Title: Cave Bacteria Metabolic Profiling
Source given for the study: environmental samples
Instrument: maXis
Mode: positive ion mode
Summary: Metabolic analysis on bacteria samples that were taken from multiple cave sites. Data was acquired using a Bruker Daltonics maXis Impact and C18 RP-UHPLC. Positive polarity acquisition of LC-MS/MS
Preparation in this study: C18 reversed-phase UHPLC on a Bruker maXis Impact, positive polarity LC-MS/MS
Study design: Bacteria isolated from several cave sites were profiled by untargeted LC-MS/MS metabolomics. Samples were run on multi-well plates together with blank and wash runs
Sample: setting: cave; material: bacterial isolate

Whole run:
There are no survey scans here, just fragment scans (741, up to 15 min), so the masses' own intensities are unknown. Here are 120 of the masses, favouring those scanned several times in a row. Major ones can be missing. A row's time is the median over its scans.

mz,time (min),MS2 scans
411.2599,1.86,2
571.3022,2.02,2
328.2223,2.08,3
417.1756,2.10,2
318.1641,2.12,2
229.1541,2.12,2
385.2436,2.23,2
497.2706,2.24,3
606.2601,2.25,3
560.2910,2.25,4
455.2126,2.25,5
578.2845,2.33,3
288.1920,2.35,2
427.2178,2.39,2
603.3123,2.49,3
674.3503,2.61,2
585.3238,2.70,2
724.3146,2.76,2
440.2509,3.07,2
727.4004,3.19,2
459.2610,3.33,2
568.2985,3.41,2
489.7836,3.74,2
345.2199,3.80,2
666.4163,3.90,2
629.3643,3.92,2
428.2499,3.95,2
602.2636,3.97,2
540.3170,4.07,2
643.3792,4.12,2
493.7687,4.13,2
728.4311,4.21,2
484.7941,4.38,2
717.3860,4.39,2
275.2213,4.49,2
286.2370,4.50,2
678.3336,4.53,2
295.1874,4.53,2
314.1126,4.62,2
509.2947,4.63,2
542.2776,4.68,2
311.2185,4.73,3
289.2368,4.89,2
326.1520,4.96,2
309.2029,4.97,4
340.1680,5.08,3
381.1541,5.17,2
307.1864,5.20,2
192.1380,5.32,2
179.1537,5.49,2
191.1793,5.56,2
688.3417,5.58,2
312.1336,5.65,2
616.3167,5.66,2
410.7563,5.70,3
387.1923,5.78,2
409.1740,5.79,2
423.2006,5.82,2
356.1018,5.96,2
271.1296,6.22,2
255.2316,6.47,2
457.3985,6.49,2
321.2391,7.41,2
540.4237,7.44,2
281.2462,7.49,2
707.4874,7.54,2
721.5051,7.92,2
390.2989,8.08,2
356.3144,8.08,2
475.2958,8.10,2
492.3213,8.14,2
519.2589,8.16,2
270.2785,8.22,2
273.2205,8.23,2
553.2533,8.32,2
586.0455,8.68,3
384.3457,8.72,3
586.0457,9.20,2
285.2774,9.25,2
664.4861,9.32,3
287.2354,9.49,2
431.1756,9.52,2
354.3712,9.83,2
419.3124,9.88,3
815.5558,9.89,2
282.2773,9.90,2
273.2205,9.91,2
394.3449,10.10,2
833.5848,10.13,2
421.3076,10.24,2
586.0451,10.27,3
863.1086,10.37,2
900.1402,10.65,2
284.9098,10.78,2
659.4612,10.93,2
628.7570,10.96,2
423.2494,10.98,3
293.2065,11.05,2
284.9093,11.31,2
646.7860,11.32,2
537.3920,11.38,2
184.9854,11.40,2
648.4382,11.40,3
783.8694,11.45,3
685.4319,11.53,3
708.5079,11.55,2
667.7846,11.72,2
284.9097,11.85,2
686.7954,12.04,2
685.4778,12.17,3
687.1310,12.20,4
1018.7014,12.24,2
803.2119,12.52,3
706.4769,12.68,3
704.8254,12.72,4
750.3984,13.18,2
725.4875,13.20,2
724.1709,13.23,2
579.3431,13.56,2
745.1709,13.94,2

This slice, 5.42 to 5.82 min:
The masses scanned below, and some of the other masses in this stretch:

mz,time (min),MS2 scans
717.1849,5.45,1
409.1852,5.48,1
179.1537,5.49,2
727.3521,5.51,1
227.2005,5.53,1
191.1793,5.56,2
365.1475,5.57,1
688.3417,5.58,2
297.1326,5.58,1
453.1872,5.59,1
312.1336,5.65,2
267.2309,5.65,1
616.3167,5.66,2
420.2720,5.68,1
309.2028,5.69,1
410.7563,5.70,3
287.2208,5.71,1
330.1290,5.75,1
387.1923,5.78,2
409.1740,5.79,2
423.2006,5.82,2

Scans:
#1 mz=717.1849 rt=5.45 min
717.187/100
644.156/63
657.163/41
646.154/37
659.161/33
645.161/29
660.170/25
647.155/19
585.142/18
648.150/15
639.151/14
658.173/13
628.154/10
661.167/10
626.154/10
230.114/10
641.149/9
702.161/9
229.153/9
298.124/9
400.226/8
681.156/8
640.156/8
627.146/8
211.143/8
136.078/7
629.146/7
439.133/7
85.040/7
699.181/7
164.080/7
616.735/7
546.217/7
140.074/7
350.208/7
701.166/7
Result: Precursor loses C2H4O2 to 657.163, C5H8O4 to 585.142. By mass alone: 85.040 C3H5N2O+.

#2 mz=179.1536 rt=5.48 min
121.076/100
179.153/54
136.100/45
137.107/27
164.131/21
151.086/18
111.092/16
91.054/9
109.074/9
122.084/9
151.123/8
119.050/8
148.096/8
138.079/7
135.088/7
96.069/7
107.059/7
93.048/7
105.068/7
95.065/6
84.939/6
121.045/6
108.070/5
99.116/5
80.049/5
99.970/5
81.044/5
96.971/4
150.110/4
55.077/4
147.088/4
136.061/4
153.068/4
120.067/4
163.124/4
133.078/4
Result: Likely formula C11H18N2 ([M+H]+, ion C11H19N2+).
Assigned peaks: 179.153 = precursor; 163.124 = C10H15N2+ loss of CH4; 151.123 = C9H15N2+ loss of C2H4; 137.107 = C8H13N2+ loss of C3H6; 121.076 = C7H9N2+ loss of C4H10; 111.092 = C6H11N2+ loss of C5H8; 109.074 = C6H9N2+ loss of C5H10; 107.059 = C6H7N2+ loss of C5H12; 99.116 = C7H15+ loss of C4H4N2; 91.054 = C7H7+ loss of C4H12N2; 81.044 = C4H5N2+ loss of C7H14; 80.049 = C5H6N+ loss of C6H13N

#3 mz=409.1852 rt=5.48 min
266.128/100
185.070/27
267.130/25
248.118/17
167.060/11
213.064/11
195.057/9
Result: Tentatively CC(C)C(NC(=O)c1cc2c(cn1)[nH]c1ccccc12)C(=O)N1CCCC1C(=O)O or a related isomer (C22H24N4O4, [M+H]+).
Assigned peaks: 266.128 = C16H16N3O+; 248.118 = C16H14N3+; 195.057 = C12H7N2O+; 185.070 = C11H9N2O+; 167.060 = C11H7N2+

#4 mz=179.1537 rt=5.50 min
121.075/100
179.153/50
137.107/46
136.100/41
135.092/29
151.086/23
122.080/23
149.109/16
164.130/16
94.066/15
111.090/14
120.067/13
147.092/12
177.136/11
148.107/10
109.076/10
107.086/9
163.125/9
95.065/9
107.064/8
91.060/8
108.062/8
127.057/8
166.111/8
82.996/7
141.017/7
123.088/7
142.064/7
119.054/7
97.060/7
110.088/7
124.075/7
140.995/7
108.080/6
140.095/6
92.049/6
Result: Likely formula C11H18N2 ([M+H]+, ion C11H19N2+).
Assigned peaks: 179.153 = precursor; 149.109 = C9H13N2+ loss of C2H6; 137.107 = C8H13N2+ loss of C3H6; 135.092 = C8H11N2+ loss of C3H8; 121.075 = C7H9N2+ loss of C4H10; 111.090 = C6H11N2+ loss of C5H8; 109.076 = C6H9N2+ loss of C5H10; 108.080 = C7H10N+ loss of C4H9N; 107.086 = C8H11+ loss of C3H8N2; 94.066 = C6H8N+ loss of C5H11N; 92.049 = C6H6N+ loss of C5H13N

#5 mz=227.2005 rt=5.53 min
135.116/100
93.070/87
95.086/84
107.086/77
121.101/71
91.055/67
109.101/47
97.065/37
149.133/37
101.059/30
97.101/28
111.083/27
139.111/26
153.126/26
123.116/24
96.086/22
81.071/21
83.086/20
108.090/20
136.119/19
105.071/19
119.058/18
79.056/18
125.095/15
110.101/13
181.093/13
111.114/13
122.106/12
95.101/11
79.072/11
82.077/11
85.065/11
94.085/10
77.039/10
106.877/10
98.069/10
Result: The ion is C14H27O2+.
Assigned peaks: 153.126 = C10H17O+ loss of C4H10O; 149.133 = C11H17+; 139.111 = C9H15O+ loss of C5H12O; 125.095 = C8H13O+; 123.116 = C9H15+; 121.101 = C9H13+; 109.101 = C8H13+; 107.086 = C8H11+; 105.071 = C8H9+; 101.059 = C5H9O2+; 97.101 = C7H13+; 97.065 = C6H9O+; 95.086 = C7H11+; 93.070 = C7H9+; 91.055 = C7H7+; 85.065 = C5H9O+; 83.086 = C6H11+; 81.071 = C6H9+; 77.039 = C6H5+

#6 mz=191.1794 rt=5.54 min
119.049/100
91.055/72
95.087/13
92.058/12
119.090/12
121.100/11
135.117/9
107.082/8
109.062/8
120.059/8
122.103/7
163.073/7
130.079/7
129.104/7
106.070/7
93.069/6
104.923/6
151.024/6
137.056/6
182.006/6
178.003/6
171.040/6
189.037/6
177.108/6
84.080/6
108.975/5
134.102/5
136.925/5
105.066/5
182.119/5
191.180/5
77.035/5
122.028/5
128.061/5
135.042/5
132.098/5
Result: Best ion formula, uncertain: C14H23+. Some main peaks are unassigned, so the spectrum may be mixed.

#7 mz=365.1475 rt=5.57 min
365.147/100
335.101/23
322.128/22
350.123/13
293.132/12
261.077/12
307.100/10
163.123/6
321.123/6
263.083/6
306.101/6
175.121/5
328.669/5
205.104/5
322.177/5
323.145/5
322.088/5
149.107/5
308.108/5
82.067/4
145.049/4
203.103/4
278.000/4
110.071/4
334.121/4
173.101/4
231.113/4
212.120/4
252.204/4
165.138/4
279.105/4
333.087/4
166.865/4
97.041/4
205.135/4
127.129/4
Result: Formula candidates: C21H21N2O4+ 0.10. By mass alone: 97.041 C4H5N2O+.

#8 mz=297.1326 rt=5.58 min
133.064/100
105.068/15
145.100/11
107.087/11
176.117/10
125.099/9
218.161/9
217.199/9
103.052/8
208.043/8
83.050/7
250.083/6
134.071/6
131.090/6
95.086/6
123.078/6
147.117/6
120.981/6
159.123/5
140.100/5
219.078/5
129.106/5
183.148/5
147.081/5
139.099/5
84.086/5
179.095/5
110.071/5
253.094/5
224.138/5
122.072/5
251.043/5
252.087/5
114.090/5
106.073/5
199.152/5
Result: By mass alone: 107.087 C8H11+, 95.086 C7H11+.

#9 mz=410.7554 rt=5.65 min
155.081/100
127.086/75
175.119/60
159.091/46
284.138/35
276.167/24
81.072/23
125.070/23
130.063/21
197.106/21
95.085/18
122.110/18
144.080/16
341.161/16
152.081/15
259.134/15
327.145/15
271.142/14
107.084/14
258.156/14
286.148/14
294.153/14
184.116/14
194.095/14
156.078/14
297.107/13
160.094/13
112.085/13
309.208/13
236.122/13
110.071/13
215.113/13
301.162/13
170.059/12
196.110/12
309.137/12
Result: Not annotated.

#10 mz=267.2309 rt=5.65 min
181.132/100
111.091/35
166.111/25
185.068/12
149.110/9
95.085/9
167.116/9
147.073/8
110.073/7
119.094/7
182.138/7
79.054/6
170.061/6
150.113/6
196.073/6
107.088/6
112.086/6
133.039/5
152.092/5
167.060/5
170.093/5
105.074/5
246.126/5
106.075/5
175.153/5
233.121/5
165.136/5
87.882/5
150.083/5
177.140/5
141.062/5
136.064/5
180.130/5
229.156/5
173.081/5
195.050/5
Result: No annotation.

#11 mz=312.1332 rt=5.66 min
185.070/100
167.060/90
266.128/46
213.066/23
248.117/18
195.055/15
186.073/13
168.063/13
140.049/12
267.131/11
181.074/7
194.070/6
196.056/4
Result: [M+H]+ of C17H17N3O3; best candidate, uncertain: CC(C)C(NC(=O)c1cc2c(cn1)[nH]c1ccccc12)C(=O)O.
Assigned peaks: 266.128 = C16H16N3O+ loss of CH2O2; 248.117 = C16H14N3+ loss of CH2O2 + H2O; 213.066 = C12H9N2O2+ loss of C5H9NO; 195.055 = C12H7N2O+; 194.070 = C12H8N3+; 185.070 = C11H9N2O+; 167.060 = C11H7N2+; 140.049 = C10H6N+
Candidates for C17H17N3O3 [M+H]+, with the chance of each: CC(C)C(NC(=O)c1cc2c(cn1)[nH]c1ccccc12)C(=O)O: 58%; CC(C)C(NC(=O)c1nccc2c1[nH]c1ccccc12)C(=O)O (in silico): 5%; other: 37%

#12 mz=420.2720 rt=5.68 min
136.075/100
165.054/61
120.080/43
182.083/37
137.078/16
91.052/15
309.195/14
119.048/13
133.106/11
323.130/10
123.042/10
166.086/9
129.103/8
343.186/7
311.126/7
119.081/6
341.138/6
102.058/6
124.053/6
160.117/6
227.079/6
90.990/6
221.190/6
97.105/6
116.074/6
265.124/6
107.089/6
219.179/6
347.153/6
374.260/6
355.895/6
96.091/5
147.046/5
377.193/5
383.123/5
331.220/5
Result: Best ion formula, uncertain: C24H38NO5+.
Assigned peaks: 221.190 = C15H25O+; 182.083 = C9H12NO3+; 166.086 = C9H12NO2+; 165.054 = C9H9O3+; 147.046 = C9H7O2+; 136.075 = C8H10NO+; 120.080 = C8H10N+; 119.048 = C8H7O+
Candidates for C24H37NO5 [M+H]+, with the chance of each: CCCCCCCCCCCCC(=O)CC(=O)NC(Cc1ccc(O)cc1)C(=O)O: 38%; 2-(dodecanoylamino)-3-(4-propanoyloxyphenyl)propanoic acid, CCCCCCCCCCCC(=O)NC(Cc1ccc(OC(=O)CC)cc1)C(=O)O: 3%; other: 59%

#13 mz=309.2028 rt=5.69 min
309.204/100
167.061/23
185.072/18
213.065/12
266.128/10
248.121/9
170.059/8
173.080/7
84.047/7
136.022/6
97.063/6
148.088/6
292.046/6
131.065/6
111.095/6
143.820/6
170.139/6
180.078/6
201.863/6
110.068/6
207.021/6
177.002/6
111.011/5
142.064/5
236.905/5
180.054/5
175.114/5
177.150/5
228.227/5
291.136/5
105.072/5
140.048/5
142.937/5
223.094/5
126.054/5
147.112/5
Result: Best ion formula, uncertain: C16H30NaO4+. Another ion of the same compound would help confirm this.

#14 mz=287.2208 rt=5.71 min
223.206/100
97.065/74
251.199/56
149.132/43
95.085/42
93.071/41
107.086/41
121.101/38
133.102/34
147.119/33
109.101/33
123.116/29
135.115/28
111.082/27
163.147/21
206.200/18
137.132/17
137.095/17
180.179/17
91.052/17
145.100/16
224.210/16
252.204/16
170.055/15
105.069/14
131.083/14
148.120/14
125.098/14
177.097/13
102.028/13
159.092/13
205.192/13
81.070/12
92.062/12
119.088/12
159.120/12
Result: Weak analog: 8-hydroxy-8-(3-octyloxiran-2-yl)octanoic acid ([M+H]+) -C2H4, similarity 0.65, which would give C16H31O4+. Formula candidates: C16H31O4+ 0.53. If right, neutral C16H30O4, [M+H]+. If C16H31O4+: peaks explained: 251.199 C16H27O2+, 223.206 C15H27O+, 149.132 C11H17+, 145.100 C11H13+, 137.132 C10H17+, 137.095 C9H13O+, 133.102 C10H13+, 125.098 C8H13O+, 123.116 C9H15+, 121.101 C9H13+, 111.082 C7H11O+, 109.101 C8H13+, 107.086 C8H11+, 105.069 C8H9+, 97.065 C6H9O+, 95.085 C7H11+, 93.071 C7H9+, 81.070 C6H9+. Precursor loses 2 H2O to 251.199, CH2O2 + H2O to 223.206.

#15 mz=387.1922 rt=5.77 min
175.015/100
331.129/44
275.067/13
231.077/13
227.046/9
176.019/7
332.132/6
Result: Best ion formula, uncertain: C19H32O6P+.
Assigned peaks: 331.129 = C15H24O6P+ loss of C4H8; 275.067 = C11H16O6P+; 231.077 = C10H16O4P+; 227.046 = C10H12O4P+; 175.015 = C6H8O4P+
Candidates for C19H31O6P [M+H]+, with the chance of each: CC(C)(C)c1ccc(OP2(=O)OCC(CO)(CO)CO2)c(C(C)(C)C)c1 (in silico): 18%; other: 82%

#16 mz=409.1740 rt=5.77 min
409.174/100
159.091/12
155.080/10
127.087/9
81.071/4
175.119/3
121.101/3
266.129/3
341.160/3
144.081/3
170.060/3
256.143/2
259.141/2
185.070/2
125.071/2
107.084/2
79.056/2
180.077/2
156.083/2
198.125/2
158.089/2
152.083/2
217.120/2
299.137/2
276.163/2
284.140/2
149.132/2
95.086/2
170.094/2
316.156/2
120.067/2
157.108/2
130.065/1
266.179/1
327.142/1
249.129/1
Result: Best ion formula, uncertain: C21H26N2NaO5+. Another ion of the same compound would help confirm this.
Assigned peaks: 409.174 = precursor; 316.156 = C18H22NO4+ loss of C3H4NNaO; 284.140 = C19H19NNa+; 259.141 = C13H20N2NaO2+; 249.129 = C18H17O+; 198.125 = C12H17NNa+; 180.077 = C11H11NNa+; 175.119 = C9H16N2Na+; 170.094 = C10H13NNa+; 170.060 = C11H8NO+; 144.081 = C10H10N+; 130.065 = C9H8N+; 127.087 = C6H11N2O+; 121.101 = C9H13+; 120.067 = C4H10NO3+; 95.086 = C7H11+; 81.071 = C6H9+; 79.056 = C6H7+

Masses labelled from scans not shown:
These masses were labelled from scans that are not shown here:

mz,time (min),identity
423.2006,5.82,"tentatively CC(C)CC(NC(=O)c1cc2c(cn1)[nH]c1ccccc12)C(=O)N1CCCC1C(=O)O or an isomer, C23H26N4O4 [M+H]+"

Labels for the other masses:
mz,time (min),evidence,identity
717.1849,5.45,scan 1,unknown
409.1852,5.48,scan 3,"tentatively CC(C)C(NC(=O)c1cc2c(cn1)[nH]c1ccccc12)C(=O)N1CCCC1C(=O)O or an isomer, C22H24N4O4 [M+H]+"
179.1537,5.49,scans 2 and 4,probably C11H18N2 [M+H]+
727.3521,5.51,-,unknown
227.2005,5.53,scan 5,C14H27O2+
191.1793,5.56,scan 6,tentatively C14H23+ (the spectrum may be mixed)
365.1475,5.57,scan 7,unknown
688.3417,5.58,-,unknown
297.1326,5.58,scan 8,unknown
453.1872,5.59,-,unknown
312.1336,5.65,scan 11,"tentatively CC(C)C(NC(=O)c1cc2c(cn1)[nH]c1ccccc12)C(=O)O, C17H17N3O3 [M+H]+"
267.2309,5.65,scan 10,unknown
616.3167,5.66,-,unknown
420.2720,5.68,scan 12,tentatively C24H38NO5+
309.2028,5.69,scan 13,tentatively C16H30NaO4+
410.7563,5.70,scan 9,unknown
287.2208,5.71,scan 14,unknown
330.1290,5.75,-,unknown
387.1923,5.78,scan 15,tentatively C19H32O6P+
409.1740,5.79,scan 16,tentatively C21H26N2NaO5+